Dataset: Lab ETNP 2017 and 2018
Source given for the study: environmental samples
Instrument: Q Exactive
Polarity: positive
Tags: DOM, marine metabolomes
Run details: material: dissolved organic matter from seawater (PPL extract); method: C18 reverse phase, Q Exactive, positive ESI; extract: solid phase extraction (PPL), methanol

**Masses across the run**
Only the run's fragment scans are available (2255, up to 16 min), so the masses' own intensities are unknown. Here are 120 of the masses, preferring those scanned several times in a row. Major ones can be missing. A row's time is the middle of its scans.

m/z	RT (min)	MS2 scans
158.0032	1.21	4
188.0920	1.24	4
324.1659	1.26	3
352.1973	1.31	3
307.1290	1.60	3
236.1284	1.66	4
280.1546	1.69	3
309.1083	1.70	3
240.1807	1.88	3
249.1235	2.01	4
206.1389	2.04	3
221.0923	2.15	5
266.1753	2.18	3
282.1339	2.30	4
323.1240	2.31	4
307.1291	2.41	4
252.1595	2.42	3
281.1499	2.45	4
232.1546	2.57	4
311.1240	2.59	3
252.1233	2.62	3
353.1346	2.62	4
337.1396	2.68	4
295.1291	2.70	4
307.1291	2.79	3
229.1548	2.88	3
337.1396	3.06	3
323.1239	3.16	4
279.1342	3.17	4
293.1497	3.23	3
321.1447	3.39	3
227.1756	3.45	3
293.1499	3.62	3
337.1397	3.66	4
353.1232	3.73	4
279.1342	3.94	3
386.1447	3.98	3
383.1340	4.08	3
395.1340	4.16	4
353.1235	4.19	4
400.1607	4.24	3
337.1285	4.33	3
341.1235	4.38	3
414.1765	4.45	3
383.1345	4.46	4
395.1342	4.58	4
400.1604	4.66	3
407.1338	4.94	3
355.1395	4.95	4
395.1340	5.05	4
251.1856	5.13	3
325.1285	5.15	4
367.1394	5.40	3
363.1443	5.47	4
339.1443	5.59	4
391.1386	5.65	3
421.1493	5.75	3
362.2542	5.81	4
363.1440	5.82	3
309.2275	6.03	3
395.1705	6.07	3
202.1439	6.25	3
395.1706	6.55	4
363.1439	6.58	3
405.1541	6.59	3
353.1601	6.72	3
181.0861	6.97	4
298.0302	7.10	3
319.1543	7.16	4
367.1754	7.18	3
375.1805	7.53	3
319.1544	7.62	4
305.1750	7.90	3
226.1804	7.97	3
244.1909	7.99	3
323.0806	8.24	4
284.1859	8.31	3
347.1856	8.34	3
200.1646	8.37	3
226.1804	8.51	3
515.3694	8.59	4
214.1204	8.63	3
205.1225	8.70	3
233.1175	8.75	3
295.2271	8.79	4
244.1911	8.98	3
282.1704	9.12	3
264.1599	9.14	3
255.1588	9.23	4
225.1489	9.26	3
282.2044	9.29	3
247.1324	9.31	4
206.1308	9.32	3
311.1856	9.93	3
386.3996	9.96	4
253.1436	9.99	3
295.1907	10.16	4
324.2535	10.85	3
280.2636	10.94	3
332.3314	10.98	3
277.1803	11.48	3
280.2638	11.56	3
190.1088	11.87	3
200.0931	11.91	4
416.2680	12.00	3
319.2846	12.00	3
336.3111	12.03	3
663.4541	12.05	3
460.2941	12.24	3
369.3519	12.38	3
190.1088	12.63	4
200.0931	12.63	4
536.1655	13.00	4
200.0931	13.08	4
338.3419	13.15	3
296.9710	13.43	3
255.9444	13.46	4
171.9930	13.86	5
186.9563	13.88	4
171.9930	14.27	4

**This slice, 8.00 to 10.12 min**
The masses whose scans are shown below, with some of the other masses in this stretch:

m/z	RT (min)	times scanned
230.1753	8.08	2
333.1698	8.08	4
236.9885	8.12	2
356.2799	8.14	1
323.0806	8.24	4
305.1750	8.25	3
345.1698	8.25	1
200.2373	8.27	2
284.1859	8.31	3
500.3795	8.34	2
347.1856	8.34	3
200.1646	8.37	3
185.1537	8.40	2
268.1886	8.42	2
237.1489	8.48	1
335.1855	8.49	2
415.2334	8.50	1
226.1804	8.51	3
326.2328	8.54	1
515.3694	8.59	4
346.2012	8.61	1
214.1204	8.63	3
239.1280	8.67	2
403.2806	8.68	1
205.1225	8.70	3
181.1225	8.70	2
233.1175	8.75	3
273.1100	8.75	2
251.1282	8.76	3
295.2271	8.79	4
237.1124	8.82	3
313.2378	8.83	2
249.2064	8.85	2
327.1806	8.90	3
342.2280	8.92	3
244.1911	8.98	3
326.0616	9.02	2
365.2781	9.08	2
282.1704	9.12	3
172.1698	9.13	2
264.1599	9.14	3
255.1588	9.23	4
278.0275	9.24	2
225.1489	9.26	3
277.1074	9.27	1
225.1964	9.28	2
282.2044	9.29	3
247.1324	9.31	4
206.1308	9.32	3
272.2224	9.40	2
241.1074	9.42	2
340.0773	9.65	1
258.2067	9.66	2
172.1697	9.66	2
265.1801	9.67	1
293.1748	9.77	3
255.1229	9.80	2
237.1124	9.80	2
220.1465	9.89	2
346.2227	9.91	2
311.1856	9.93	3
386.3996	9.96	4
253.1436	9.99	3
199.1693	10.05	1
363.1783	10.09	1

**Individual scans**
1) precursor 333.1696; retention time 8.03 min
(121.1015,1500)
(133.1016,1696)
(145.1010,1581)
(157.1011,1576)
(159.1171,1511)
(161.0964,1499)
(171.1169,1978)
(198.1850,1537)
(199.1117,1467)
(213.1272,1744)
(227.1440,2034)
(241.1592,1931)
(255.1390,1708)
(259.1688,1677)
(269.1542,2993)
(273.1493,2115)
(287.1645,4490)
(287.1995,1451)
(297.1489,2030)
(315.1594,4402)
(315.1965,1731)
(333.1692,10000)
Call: Ion formula C19H25O5+; adduct and structure open. (p = 1.00).
Peaks: 121.1015: C9H13+ | 133.1016: C10H13+ | 145.1010: C11H13+ (C8H12O5 lost) | 157.1011: C12H13+ (C7H12O5 lost) | 159.1171: C12H15+ (C7H10O5 lost) | 161.0964: C11H13O+ (C8H12O4 lost) | 171.1169: C13H15+ (C6H10O5 lost) | 199.1117: C14H15O+ (C5H10O4 lost) | 213.1272: C15H17O+ (C4H8O4 lost) | 227.1440: C16H19O+ (C3H6O4 lost) | 241.1592: C17H21O+ (C2H4O4 lost) | 255.1390: C17H19O2+ (C2H6O3 lost) | 259.1688: C17H23O2+ (C2H2O3 lost) | 269.1542: C18H21O2+ (CH2O2 + H2O lost) | 273.1493: C17H21O3+ (C2H4O2 lost) | 287.1645: C18H23O3+ (CH2O2 lost) | 297.1489: C19H21O3+ (2 H2O lost) | 315.1594: C19H23O4+ (H2O lost) | 333.1692: C19H25O5+ (precursor)

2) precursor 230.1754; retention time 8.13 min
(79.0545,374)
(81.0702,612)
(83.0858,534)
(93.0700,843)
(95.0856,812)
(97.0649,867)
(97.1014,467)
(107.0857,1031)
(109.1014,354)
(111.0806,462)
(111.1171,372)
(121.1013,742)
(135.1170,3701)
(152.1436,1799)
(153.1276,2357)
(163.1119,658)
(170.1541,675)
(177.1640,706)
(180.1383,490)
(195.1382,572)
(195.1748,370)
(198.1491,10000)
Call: Ion C12H24NO3+, likely [M+H]+ of C12H23NO3; structure open. (p = 0.99). Likely class: Fatty Acyls.
Peaks: 81.0702: C6H9+ (C6H15NO3 lost) | 83.0858: C6H11+ (C6H13NO3 lost) | 93.0700: C7H9+ | 95.0856: C7H11+ (C5H13NO3 lost) | 97.0649: C6H9O+ (C6H15NO2 lost) | 97.1014: C7H13+ (C5H11NO3 lost) | 107.0857: C8H11+ | 111.0806: C7H11O+ (C5H13NO2 lost) | 121.1013: C9H13+ | 135.1170: C10H15+ | 152.1436: C10H18N+ (C2H6O3 lost) | 153.1276: C10H17O+ (C2H7NO2 lost) | 163.1119: C11H15O+ | 170.1541: C10H20NO+ (C2H4O2 lost) | 180.1383: C11H18NO+ | 195.1382: C12H19O2+ (H2O + NH3 lost) | 198.1491: C11H20NO2+ (CH4O lost)

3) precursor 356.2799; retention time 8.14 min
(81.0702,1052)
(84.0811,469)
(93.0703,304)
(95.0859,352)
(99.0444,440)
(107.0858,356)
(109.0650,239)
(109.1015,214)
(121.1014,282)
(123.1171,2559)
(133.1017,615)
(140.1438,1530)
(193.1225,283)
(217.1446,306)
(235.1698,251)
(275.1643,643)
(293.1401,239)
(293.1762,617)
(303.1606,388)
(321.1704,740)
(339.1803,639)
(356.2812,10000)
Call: Ion C20H38NO4+, likely [M+H]+ of C20H37NO4; structure open. (p = 0.95). Likely class: Fatty Acyls.
Peaks: 81.0702: C6H9+ | 84.0811: C5H10N+ | 93.0703: C7H9+ | 95.0859: C7H11+ | 99.0444: C5H7O2+ | 107.0858: C8H11+ | 109.0650: C7H9O+ | 109.1015: C8H13+ | 121.1014: C9H13+ | 123.1171: C9H15+ | 133.1017: C10H13+ | 140.1438: C9H18N+ | 193.1225: C12H17O2+ | 217.1446: C11H21O4+ (C9H17N lost) | 356.2812: C20H38NO4+ (precursor)

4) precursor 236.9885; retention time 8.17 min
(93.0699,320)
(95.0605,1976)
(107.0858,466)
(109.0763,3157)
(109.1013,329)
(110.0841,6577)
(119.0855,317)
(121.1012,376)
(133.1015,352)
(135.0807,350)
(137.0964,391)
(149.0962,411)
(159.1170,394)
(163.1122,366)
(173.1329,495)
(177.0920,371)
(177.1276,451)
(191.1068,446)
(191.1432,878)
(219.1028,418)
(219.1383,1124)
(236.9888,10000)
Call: Formula: undetermined. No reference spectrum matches.

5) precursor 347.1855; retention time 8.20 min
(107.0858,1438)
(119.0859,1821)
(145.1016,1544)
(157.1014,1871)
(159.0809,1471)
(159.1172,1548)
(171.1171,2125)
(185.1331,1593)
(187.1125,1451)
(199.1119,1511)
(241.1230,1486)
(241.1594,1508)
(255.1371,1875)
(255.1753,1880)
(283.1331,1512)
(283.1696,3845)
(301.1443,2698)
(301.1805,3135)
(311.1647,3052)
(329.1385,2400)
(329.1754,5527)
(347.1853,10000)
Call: Ion formula C20H27O5+; adduct and structure open. (p = 1.00).
Peaks: 107.0858: C8H11+ | 119.0859: C9H11+ | 145.1016: C11H13+ | 157.1014: C12H13+ (C8H14O5 lost) | 159.0809: C11H11O+ (C9H16O4 lost) | 159.1172: C12H15+ (C8H12O5 lost) | 171.1171: C13H15+ (C7H12O5 lost) | 185.1331: C14H17+ (C6H10O5 lost) | 187.1125: C13H15O+ (C7H12O4 lost) | 199.1119: C14H15O+ (C6H12O4 lost) | 241.1230: C16H17O2+ (C4H10O3 lost) | 241.1594: C17H21O+ (C3H6O4 lost) | 255.1753: C18H23O+ (C2H4O4 lost) | 283.1331: C18H19O3+ | 283.1696: C19H23O2+ (CH2O2 + H2O lost) | 301.1443: C18H21O4+ (C2H6O lost) | 301.1805: C19H25O3+ (CH2O2 lost) | 311.1647: C20H23O3+ (2 H2O lost) | 329.1754: C20H25O4+ (H2O lost) | 347.1853: C20H27O5+ (precursor)

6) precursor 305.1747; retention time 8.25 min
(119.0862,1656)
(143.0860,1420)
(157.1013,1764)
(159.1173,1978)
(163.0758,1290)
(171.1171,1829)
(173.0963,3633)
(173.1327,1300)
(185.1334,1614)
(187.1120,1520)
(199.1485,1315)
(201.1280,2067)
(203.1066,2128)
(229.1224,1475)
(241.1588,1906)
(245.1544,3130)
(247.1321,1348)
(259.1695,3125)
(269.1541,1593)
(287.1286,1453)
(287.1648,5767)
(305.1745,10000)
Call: Level 3: related to the [M+H]+ ion of parthenolide, C=C1C(=O)OC2C1CCC(C)=CCCC1(C)OC21, with +C3H4O (+56.0262 Da). 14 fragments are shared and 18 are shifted. Ion C18H25O4+, neutral C18H24O4. The link is tentative.
Peaks: 119.0862: C9H11+ (C9H14O4 lost) | 143.0860: C11H11+ (C7H14O4 lost) | 157.1013: C12H13+ (C6H12O4 lost) | 159.1173: C12H15+ (C6H10O4 lost) | 171.1171: C13H15+ (C5H10O4 lost) | 173.0963: C12H13O+ (C6H12O3 lost) | 185.1334: C14H17+ (C4H8O4 lost) | 187.1120: C13H15O+ (C5H10O3 lost) | 201.1280: C14H17O+ (C4H8O3 lost) | 203.1066: C13H15O2+ (C5H10O2 lost) | 229.1224: C15H17O2+ (C3H8O2 lost) | 241.1588: C17H21O+ (CH2O2 + H2O lost) | 245.1544: C16H21O2+ (C2H4O2 lost) | 259.1695: C17H23O2+ (CH2O2 lost) | 269.1541: C18H21O2+ (2 H2O lost) | 287.1648: C18H23O3+ (H2O lost) | 305.1745: C18H25O4+ (precursor)

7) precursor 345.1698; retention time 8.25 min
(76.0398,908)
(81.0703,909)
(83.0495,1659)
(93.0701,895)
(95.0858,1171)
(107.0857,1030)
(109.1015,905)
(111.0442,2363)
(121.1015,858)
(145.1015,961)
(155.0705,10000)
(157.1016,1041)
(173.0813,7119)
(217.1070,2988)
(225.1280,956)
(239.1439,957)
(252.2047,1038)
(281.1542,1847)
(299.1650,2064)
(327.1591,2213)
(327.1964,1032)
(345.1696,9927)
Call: Ion formula C20H25O5+; adduct and structure open. (p = 1.00).
Peaks: 81.0703: C6H9+ | 83.0495: C5H7O+ | 93.0701: C7H9+ | 95.0858: C7H11+ | 107.0857: C8H11+ | 109.1015: C8H13+ | 111.0442: C6H7O2+ | 121.1015: C9H13+ | 145.1015: C11H13+ | 155.0705: C8H11O3+ (C12H14O2 lost) | 157.1016: C12H13+ (C8H12O5 lost) | 173.0813: C8H13O4+ (C12H12O lost) | 217.1070: C10H17O5+ (C10H8 lost) | 225.1280: C16H17O+ (C4H8O4 lost) | 239.1439: C17H19O+ (C3H6O4 lost) | 281.1542: C19H21O2+ (CH2O2 + H2O lost) | 299.1650: C19H23O3+ (CH2O2 lost) | 327.1591: C20H23O4+ (H2O lost) | 345.1696: C20H25O5+ (precursor)

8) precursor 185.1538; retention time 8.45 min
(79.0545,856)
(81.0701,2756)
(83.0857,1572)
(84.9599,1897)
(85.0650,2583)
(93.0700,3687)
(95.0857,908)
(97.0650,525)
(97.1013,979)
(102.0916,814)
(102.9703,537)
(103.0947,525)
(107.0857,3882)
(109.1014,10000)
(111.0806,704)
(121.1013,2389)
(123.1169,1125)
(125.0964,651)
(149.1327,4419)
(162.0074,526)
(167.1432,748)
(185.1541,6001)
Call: Ion C11H21O2+, likely [M+H]+ of C11H20O2; structure open. (p = 0.91).
Peaks: 79.0545: C6H7+ | 81.0701: C6H9+ (C5H12O2 lost) | 83.0857: C6H11+ (C5H10O2 lost) | 85.0650: C5H9O+ (C6H12O lost) | 93.0700: C7H9+ | 95.0857: C7H11+ (C4H10O2 lost) | 97.0650: C6H9O+ (C5H12O lost) | 97.1013: C7H13+ (C4H8O2 lost) | 107.0857: C8H11+ | 109.1014: C8H13+ (C3H8O2 lost) | 111.0806: C7H11O+ (C4H10O lost) | 121.1013: C9H13+ | 123.1169: C9H15+ (C2H6O2 lost) | 125.0964: C8H13O+ (C3H8O lost) | 149.1327: C11H17+ (2 H2O lost) | 167.1432: C11H19O+ (H2O lost) | 185.1541: C11H21O2+ (precursor)

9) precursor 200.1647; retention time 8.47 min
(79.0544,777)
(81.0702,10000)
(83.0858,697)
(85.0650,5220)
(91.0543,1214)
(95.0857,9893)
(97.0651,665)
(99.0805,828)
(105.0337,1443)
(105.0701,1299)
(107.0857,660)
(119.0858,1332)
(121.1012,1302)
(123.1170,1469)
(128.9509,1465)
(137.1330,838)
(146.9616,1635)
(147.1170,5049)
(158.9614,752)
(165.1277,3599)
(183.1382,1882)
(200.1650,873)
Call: Ion formula C11H22NO2+; adduct and structure open. (p = 0.96).
Peaks: 79.0544: C6H7+ | 81.0702: C6H9+ (C5H13NO2 lost) | 83.0858: C6H11+ (C5H11NO2 lost) | 85.0650: C5H9O+ (C6H13NO lost) | 91.0543: C7H7+ | 95.0857: C7H11+ (C4H11NO2 lost) | 97.0651: C6H9O+ (C5H13NO lost) | 99.0805: C6H11O+ (C5H11NO lost) | 105.0701: C8H9+ | 107.0857: C8H11+ | 119.0858: C9H11+ | 121.1012: C9H13+ | 123.1170: C9H15+ (C2H7NO2 lost) | 137.1330: C10H17+ (CH5NO2 lost) | 147.1170: C11H15+ (2 H2O + NH3 lost) | 165.1277: C11H17O+ (H2O + NH3 lost) | 183.1382: C11H19O2+ (NH3 lost) | 200.1650: C11H22NO2+ (precursor)

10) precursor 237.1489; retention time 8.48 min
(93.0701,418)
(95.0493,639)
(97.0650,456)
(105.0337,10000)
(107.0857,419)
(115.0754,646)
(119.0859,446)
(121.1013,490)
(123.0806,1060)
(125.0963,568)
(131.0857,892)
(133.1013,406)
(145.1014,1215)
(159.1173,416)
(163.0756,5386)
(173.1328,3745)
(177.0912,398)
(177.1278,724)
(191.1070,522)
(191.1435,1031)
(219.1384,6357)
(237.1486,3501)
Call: Ion formula C14H21O3+; adduct and structure open. (p = 1.00).
Peaks: 93.0701: C7H9+ (C7H12O3 lost) | 95.0493: C6H7O+ (C8H14O2 lost) | 97.0650: C6H9O+ (C8H12O2 lost) | 105.0337: C7H5O+ (C7H16O2 lost) | 107.0857: C8H11+ (C6H10O3 lost) | 115.0754: C6H11O2+ (C8H10O lost) | 119.0859: C9H11+ (C5H10O3 lost) | 121.1013: C9H13+ (C5H8O3 lost) | 123.0806: C8H11O+ (C6H10O2 lost) | 125.0963: C8H13O+ (C6H8O2 lost) | 131.0857: C10H11+ (C4H10O3 lost) | 133.1013: C10H13+ (C4H8O3 lost) | 145.1014: C11H13+ (C3H8O3 lost) | 159.1173: C12H15+ (C2H6O3 lost) | 163.0756: C10H11O2+ (C4H10O lost) | 173.1328: C13H17+ (CH2O2 + H2O lost) | 177.1278: C12H17O+ (C2H4O2 lost) | 191.1070: C12H15O2+ (C2H6O lost) | 191.1435: C13H19O+ (CH2O2 lost) | 219.1384: C14H19O2+ (H2O lost) | 237.1486: C14H21O3+ (precursor)

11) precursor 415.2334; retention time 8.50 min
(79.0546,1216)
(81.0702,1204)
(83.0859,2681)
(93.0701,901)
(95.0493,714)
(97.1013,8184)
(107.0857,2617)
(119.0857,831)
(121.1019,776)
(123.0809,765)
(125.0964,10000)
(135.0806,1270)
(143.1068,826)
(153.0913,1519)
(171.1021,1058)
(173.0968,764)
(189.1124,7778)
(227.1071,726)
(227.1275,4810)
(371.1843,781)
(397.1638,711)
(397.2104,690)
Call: Ion formula C21H35O8+; adduct and structure open. (p = 0.94).
Peaks: 79.0546: C6H7+ | 81.0702: C6H9+ | 83.0859: C6H11+ | 93.0701: C7H9+ | 95.0493: C6H7O+ | 97.1013: C7H13+ | 107.0857: C8H11+ | 119.0857: C9H11+ | 121.1019: C9H13+ | 123.0809: C8H11O+ | 125.0964: C8H13O+ | 135.0806: C9H11O+ | 143.1068: C8H15O2+ | 153.0913: C9H13O2+ | 171.1021: C9H15O3+ | 173.0968: C12H13O+ | 189.1124: C9H17O4+ | 227.1071: C15H15O2+ | 227.1275: C12H19O4+ (C9H16O4 lost)

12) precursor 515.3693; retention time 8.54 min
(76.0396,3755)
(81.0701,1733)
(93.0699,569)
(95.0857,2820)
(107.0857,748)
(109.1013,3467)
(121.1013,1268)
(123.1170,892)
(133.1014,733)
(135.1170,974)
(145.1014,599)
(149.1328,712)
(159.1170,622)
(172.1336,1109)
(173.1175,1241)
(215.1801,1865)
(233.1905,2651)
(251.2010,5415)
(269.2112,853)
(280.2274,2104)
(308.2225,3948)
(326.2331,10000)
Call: Ion C27H51N2O7+, likely [M+NH4]+ of C27H47NO7; structure open. (p = 0.87).
Peaks: 76.0396: C2H6NO2+ | 81.0701: C6H9+ | 93.0699: C7H9+ | 95.0857: C7H11+ | 107.0857: C8H11+ | 109.1013: C8H13+ | 121.1013: C9H13+ | 123.1170: C9H15+ | 133.1014: C10H13+ | 135.1170: C10H15+ | 145.1014: C11H13+ | 149.1328: C11H17+ | 159.1170: C12H15+ | 172.1336: C9H18NO2+ | 173.1175: C9H17O3+ | 215.1801: C16H23+ | 233.1905: C16H25O+ | 251.2010: C16H27O2+ | 269.2112: C16H29O3+ | 280.2274: C17H30NO2+ | 308.2225: C18H30NO3+ | 326.2331: C18H32NO4+ (C9H19NO3 lost)

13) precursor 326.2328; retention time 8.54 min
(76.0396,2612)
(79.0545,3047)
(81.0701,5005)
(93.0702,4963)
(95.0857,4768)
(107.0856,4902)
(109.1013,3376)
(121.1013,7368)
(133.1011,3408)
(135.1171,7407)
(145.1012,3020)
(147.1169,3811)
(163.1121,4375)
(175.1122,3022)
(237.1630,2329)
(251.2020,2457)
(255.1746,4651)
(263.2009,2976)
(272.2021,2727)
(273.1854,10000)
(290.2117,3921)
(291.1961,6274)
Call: Ion formula C18H32NO4+; adduct and structure open. (p = 0.99).
Peaks: 76.0396: C2H6NO2+ | 79.0545: C6H7+ | 81.0701: C6H9+ | 93.0702: C7H9+ | 95.0857: C7H11+ | 107.0856: C8H11+ | 109.1013: C8H13+ | 121.1013: C9H13+ | 133.1011: C10H13+ (C8H19NO4 lost) | 135.1171: C10H15+ (C8H17NO4 lost) | 145.1012: C11H13+ | 147.1169: C11H15+ (C7H17NO4 lost) | 163.1121: C11H15O+ (C7H17NO3 lost) | 175.1122: C12H15O+ | 255.1746: C18H23O+ | 263.2009: C17H27O2+ (CH5NO2 lost) | 272.2021: C18H26NO+ (3 H2O lost) | 273.1854: C18H25O2+ (2 H2O + NH3 lost) | 290.2117: C18H28NO2+ (2 H2O lost) | 291.1961: C18H27O3+ (H2O + NH3 lost)

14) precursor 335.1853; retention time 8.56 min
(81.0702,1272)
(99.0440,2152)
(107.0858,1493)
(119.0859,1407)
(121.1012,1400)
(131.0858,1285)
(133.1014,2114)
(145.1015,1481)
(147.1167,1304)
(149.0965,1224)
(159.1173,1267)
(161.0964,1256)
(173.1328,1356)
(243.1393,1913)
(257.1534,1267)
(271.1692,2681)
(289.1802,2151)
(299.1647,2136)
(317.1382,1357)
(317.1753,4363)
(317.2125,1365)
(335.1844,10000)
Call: Ion formula C19H27O5+; adduct and structure open. (p = 1.00).
Peaks: 81.0702: C6H9+ | 99.0440: C5H7O2+ | 107.0858: C8H11+ | 119.0859: C9H11+ | 121.1012: C9H13+ | 131.0858: C10H11+ | 133.1014: C10H13+ | 145.1015: C11H13+ (C8H14O5 lost) | 147.1167: C11H15+ (C8H12O5 lost) | 149.0965: C10H13O+ (C9H14O4 lost) | 159.1173: C12H15+ (C7H12O5 lost) | 161.0964: C11H13O+ (C8H14O4 lost) | 173.1328: C13H17+ (C6H10O5 lost) | 257.1534: C17H21O2+ (C2H6O3 lost) | 271.1692: C18H23O2+ (CH2O2 + H2O lost) | 289.1802: C18H25O3+ (CH2O2 lost) | 299.1647: C19H23O3+ (2 H2O lost) | 317.1753: C19H25O4+ (H2O lost) | 335.1844: C19H27O5+ (precursor)

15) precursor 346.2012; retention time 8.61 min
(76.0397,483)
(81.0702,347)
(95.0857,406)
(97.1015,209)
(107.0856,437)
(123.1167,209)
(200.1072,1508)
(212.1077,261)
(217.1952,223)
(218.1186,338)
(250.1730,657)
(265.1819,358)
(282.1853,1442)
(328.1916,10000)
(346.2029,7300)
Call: Ion formula C20H28NO4+; adduct and structure open. (p = 1.00).
Peaks: 76.0397: C2H6NO2+ | 95.0857: C7H11+ | 107.0856: C8H11+ | 200.1072: C13H14NO+ (C7H14O3 lost) | 282.1853: C19H24NO+ (CH2O2 + H2O lost) | 328.1916: C20H26NO3+ (H2O lost) | 346.2029: C20H28NO4+ (precursor)

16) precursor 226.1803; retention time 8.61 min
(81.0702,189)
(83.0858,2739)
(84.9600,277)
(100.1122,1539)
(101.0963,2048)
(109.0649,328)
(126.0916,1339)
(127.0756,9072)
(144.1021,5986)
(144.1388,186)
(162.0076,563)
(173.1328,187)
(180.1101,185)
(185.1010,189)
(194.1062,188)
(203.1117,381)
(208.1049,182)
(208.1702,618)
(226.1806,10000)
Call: Ion formula C13H24NO2+; adduct and structure open. (p = 1.00).
Peaks: 83.0858: C6H11+ (C7H13NO2 lost) | 100.1122: C6H14N+ (C7H10O2 lost) | 101.0963: C6H13O+ (C7H11NO lost) | 126.0916: C7H12NO+ (C6H12O lost) | 127.0756: C7H11O2+ (C6H13N lost) | 144.1021: C7H14NO2+ (C6H10 lost) | 208.1702: C13H22NO+ (H2O lost) | 226.1806: C13H24NO2+ (precursor)

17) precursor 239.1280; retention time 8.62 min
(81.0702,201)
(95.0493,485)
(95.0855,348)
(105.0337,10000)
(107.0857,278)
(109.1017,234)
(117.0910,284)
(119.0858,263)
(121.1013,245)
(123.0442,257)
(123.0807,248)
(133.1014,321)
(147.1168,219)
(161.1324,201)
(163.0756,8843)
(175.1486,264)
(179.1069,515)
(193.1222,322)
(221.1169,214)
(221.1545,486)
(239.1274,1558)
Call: Ion C13H19O4+, likely [M+H]+ of C13H18O4; structure open. (p = 0.97). Likely class: Benzene and substituted derivatives.
Peaks: 95.0493: C6H7O+ (C7H12O3 lost) | 105.0337: C7H5O+ (C6H14O3 lost) | 163.0756: C10H11O2+ (C3H8O2 lost) | 179.1069: C11H15O2+ (C2H4O2 lost) | 239.1274: C13H19O4+ (precursor)

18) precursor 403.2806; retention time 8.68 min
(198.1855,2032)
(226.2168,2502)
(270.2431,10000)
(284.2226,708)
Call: Ion C20H39N2O6+, likely [M+H]+ of C20H38N2O6; structure open. (p = 0.84).
Peaks: 198.1855: C12H24NO+ | 226.2168: C14H28NO+ (C6H11NO5 lost) | 270.2431: C16H32NO2+ (C4H7NO4 lost) | 284.2226: C16H30NO3+ (C4H9NO3 lost)
Structure candidates for C20H38N2O6 [M+H]+, most likely first: CCCCCCCCCCCC(=O)N(CCO)CCN(CC(=O)O)CC(=O)O 0.28 | CCCCCCCCCCCC(=O)NCCN(CCOCC(=O)O)CC(=O)O 0.08 | none of these 0.64

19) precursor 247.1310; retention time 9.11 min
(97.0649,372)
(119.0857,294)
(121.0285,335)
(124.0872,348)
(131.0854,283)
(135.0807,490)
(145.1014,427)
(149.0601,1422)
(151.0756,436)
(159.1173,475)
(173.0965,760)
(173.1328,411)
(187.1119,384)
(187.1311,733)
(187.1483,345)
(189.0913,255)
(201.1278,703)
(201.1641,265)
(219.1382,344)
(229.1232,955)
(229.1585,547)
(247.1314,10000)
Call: Ion C13H20NaO3+, likely [M+Na]+ of C13H20O3; structure open. This ion alone may not settle the call. (p = 0.72).
Peaks: 97.0649: C6H9O+ (C7H11NaO2 lost) | 119.0857: C9H11+ (C4H9NaO3 lost) | 121.0285: C7H5O2+ | 131.0854: C10H11+ | 135.0807: C9H11O+ (C4H9NaO2 lost) | 145.1014: C11H13+ | 149.0601: C9H9O2+ | 151.0756: C9H11O2+ (C4H9NaO lost) | 159.1173: C12H15+ | 173.0965: C12H13O+ | 173.1328: C13H17+ | 187.1119: C13H15O+ | 247.1314: C13H20NaO3+ (precursor)

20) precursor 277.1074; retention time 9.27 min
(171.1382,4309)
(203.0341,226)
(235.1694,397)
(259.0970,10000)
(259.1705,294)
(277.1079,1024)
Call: Ion C15H17O5+, likely [M+H]+ of C15H16O5; structure open. (p = 0.95).
Peaks: 259.0970: C15H15O4+ (H2O lost) | 277.1079: C15H17O5+ (precursor)

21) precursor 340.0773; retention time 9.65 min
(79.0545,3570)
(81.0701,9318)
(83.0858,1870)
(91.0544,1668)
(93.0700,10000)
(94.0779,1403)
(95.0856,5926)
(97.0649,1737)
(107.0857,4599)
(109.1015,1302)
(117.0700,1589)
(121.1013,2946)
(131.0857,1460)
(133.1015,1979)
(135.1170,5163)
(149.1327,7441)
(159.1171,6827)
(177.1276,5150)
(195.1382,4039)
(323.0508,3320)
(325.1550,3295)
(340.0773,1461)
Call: Neutral losses: NH3 to 323.0508. By mass alone: 135.1170 C10H15+, 133.1015 C10H13+, 131.0857 C10H11+, 121.1013 C9H13+, 117.0700 C9H9+, 109.1015 C8H13+, 107.0857 C8H11+, 97.0649 C6H9O+, 95.0856 C7H11+, 93.0700 C7H9+, 91.0544 C7H7+, 83.0858 C6H11+, 81.0701 C6H9+, 79.0545 C6H7+. Candidate ion formulas, none certain: C16H19ClNO3S+, score 0.44. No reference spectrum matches.

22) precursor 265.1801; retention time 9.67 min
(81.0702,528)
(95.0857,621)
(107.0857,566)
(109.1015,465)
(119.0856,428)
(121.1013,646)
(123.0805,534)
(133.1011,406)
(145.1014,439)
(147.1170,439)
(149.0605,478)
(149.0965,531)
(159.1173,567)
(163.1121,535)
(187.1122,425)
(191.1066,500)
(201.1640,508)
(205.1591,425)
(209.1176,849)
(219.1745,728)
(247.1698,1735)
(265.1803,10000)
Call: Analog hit: Damsin | C=C1C(=O)OC2C1CCC(C)C1CCC(=O)C12C | [M+H]+ | delta +16.0313 | +CH4. (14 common, 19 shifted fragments) So [M+H]+ of C16H24O3. The scaffold is a hypothesis.
Peaks: 81.0702: C6H9+ (C10H16O3 lost) | 95.0857: C7H11+ (C9H14O3 lost) | 107.0857: C8H11+ (C8H14O3 lost) | 109.1015: C8H13+ (C8H12O3 lost) | 119.0856: C9H11+ (C7H14O3 lost) | 121.1013: C9H13+ (C7H12O3 lost) | 123.0805: C8H11O+ (C8H14O2 lost) | 133.1011: C10H13+ (C6H12O3 lost) | 145.1014: C11H13+ (C5H12O3 lost) | 147.1170: C11H15+ (C5H10O3 lost) | 149.0965: C10H13O+ (C6H12O2 lost) | 159.1173: C12H15+ (C4H10O3 lost) | 163.1121: C11H15O+ (C5H10O2 lost) | 187.1122: C13H15O+ | 191.1066: C12H15O2+ (C4H10O lost) | 201.1640: C15H21+ (CH2O2 + H2O lost) | 205.1591: C14H21O+ (C2H4O2 lost) | 219.1745: C15H23O+ (CH2O2 lost) | 247.1698: C16H23O2+ (H2O lost) | 265.1803: C16H25O3+ (precursor)

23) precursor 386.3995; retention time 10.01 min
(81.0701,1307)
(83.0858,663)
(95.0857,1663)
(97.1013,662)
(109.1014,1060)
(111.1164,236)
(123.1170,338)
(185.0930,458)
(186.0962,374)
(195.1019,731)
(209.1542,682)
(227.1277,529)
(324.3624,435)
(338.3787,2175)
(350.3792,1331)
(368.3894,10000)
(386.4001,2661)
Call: Ion C24H52NO2+, likely [M+H]+ of C24H51NO2; structure open. (p = 0.98).
Peaks: 81.0701: C6H9+ | 83.0858: C6H11+ | 95.0857: C7H11+ | 97.1013: C7H13+ | 109.1014: C8H13+ | 324.3624: C22H46N+ (C2H6O2 lost) | 338.3787: C23H48N+ (CH4O2 lost) | 350.3792: C24H48N+ (2 H2O lost) | 368.3894: C24H50NO+ (H2O lost) | 386.4001: C24H52NO2+ (precursor)

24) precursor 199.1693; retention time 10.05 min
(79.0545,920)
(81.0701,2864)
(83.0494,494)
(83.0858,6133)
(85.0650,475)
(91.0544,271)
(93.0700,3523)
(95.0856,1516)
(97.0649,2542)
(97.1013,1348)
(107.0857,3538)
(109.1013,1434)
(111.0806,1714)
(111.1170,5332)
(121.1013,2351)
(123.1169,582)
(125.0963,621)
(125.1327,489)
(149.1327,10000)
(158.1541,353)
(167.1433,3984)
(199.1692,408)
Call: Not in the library, but it fragments like FA 14:1 methyl ester offset by -42.0470 = -C3H6. 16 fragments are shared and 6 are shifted. Ion C12H23O2+, neutral C12H22O2. Probably C3H6 fewer (shorter chain); the site is not known. The link is tentative.
Peaks: 79.0545: C6H7+ | 81.0701: C6H9+ (C6H14O2 lost) | 83.0494: C5H7O+ (C7H16O lost) | 83.0858: C6H11+ (C6H12O2 lost) | 91.0544: C7H7+ | 93.0700: C7H9+ | 95.0856: C7H11+ (C5H12O2 lost) | 97.0649: C6H9O+ (C6H14O lost) | 97.1013: C7H13+ (C5H10O2 lost) | 107.0857: C8H11+ | 109.1013: C8H13+ (C4H10O2 lost) | 111.0806: C7H11O+ (C5H12O lost) | 111.1170: C8H15+ (C4H8O2 lost) | 121.1013: C9H13+ | 123.1169: C9H15+ (C3H8O2 lost) | 125.0963: C8H13O+ (C4H10O lost) | 125.1327: C9H17+ (C3H6O2 lost) | 149.1327: C11H17+ | 167.1433: C11H19O+ (CH4O lost) | 199.1692: C12H23O2+ (precursor)

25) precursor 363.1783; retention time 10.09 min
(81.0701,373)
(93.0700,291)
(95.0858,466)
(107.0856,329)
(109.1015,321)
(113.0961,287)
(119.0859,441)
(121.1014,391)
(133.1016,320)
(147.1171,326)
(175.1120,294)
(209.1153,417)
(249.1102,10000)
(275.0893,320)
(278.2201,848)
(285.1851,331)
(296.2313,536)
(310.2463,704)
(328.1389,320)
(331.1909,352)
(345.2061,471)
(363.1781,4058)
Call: Ion C18H28NaO6+, likely [M+Na]+ of C18H28O6; structure open. (p = 0.96).
Peaks: 95.0858: C7H11+ | 119.0859: C9H11+ | 209.1153: C10H18NaO3+ (C8H10O3 lost) | 249.1102: C12H18NaO4+ (C6H10O2 lost) | 363.1781: C18H28NaO6+ (precursor)

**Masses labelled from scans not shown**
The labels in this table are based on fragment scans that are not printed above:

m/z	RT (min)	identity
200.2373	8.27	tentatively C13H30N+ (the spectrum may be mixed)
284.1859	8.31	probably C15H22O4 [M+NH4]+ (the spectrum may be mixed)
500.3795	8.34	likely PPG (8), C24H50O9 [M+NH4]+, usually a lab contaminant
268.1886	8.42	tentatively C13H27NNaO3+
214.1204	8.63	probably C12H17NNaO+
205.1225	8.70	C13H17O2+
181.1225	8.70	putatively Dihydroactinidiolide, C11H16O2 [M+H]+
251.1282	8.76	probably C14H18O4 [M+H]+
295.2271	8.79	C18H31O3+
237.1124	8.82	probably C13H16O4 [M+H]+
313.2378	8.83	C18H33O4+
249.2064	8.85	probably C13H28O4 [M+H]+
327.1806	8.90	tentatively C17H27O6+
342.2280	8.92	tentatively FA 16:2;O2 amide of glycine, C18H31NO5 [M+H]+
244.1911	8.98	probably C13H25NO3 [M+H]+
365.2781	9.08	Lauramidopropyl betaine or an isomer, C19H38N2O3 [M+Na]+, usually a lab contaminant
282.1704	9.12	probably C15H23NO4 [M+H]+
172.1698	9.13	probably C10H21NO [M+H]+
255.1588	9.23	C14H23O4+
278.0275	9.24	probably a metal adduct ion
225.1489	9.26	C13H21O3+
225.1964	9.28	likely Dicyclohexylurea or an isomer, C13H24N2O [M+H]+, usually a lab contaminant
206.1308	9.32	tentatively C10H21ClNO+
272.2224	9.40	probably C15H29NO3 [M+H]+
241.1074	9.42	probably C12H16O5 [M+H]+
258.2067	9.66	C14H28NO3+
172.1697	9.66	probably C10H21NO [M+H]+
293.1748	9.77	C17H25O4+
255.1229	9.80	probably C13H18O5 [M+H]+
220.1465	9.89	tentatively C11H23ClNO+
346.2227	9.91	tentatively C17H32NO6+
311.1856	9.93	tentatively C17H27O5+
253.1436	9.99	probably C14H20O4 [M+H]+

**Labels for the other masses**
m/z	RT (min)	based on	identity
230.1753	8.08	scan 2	probably C12H23NO3 [M+H]+
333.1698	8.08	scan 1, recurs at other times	C19H25O5+ (perhaps background, or a peak's tail)
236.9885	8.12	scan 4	unassigned
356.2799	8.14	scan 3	probably C20H37NO4 [M+H]+
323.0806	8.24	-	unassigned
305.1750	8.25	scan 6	probably C18H24O4 [M+H]+
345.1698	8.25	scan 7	C20H25O5+
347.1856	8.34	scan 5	C20H27O5+
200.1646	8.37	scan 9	C11H22NO2+
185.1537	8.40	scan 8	probably C11H20O2 [M+H]+
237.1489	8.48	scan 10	C14H21O3+
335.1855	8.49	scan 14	C19H27O5+
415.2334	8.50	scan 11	C21H35O8+
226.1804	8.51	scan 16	C13H24NO2+
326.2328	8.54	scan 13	C18H32NO4+
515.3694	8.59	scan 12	probably C27H47NO7 [M+NH4]+
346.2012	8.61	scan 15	C20H28NO4+
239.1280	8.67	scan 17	probably C13H18O4 [M+H]+
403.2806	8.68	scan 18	probably C20H38N2O6 [M+H]+
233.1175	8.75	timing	probably [M+H-H2O]+ of the molecule that gives 251.1282 (C14H18O4)
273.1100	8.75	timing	probably [M+Na]+ of the molecule that gives 251.1282 (C14H18O4)
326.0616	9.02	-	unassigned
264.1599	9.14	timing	probably [M+H-H2O]+ of the molecule that gives 282.1704 (C15H23NO4)
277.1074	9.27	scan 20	probably C15H16O5 [M+H]+
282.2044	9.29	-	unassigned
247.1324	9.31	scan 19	probably C13H20O3 [M+Na]+
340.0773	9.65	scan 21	unassigned
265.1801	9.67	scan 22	probably C16H24O3 [M+H]+
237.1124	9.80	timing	probably [M+H-H2O]+ of the molecule that gives 255.1229 (C13H18O5)
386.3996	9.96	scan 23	probably C24H51NO2 [M+H]+
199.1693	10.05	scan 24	C12H23O2+
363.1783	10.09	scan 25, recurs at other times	probably C18H28O6 [M+Na]+ (perhaps background, or a peak's tail)

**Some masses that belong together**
- At 8.76 min, 3 masses probably come from one molecule, C14H18O4: 251.1282 [M+H]+, 273.1100 [M+Na]+ and 233.1175 [M+H-H2O]+.
- At 9.12 min, 2 masses probably come from one molecule, C15H23NO4: 282.1704 [M+H]+ and 264.1599 [M+H-H2O]+.
- At 9.80 min, 2 masses probably come from one molecule, C13H18O5: 255.1229 [M+H]+ and 237.1124 [M+H-H2O]+.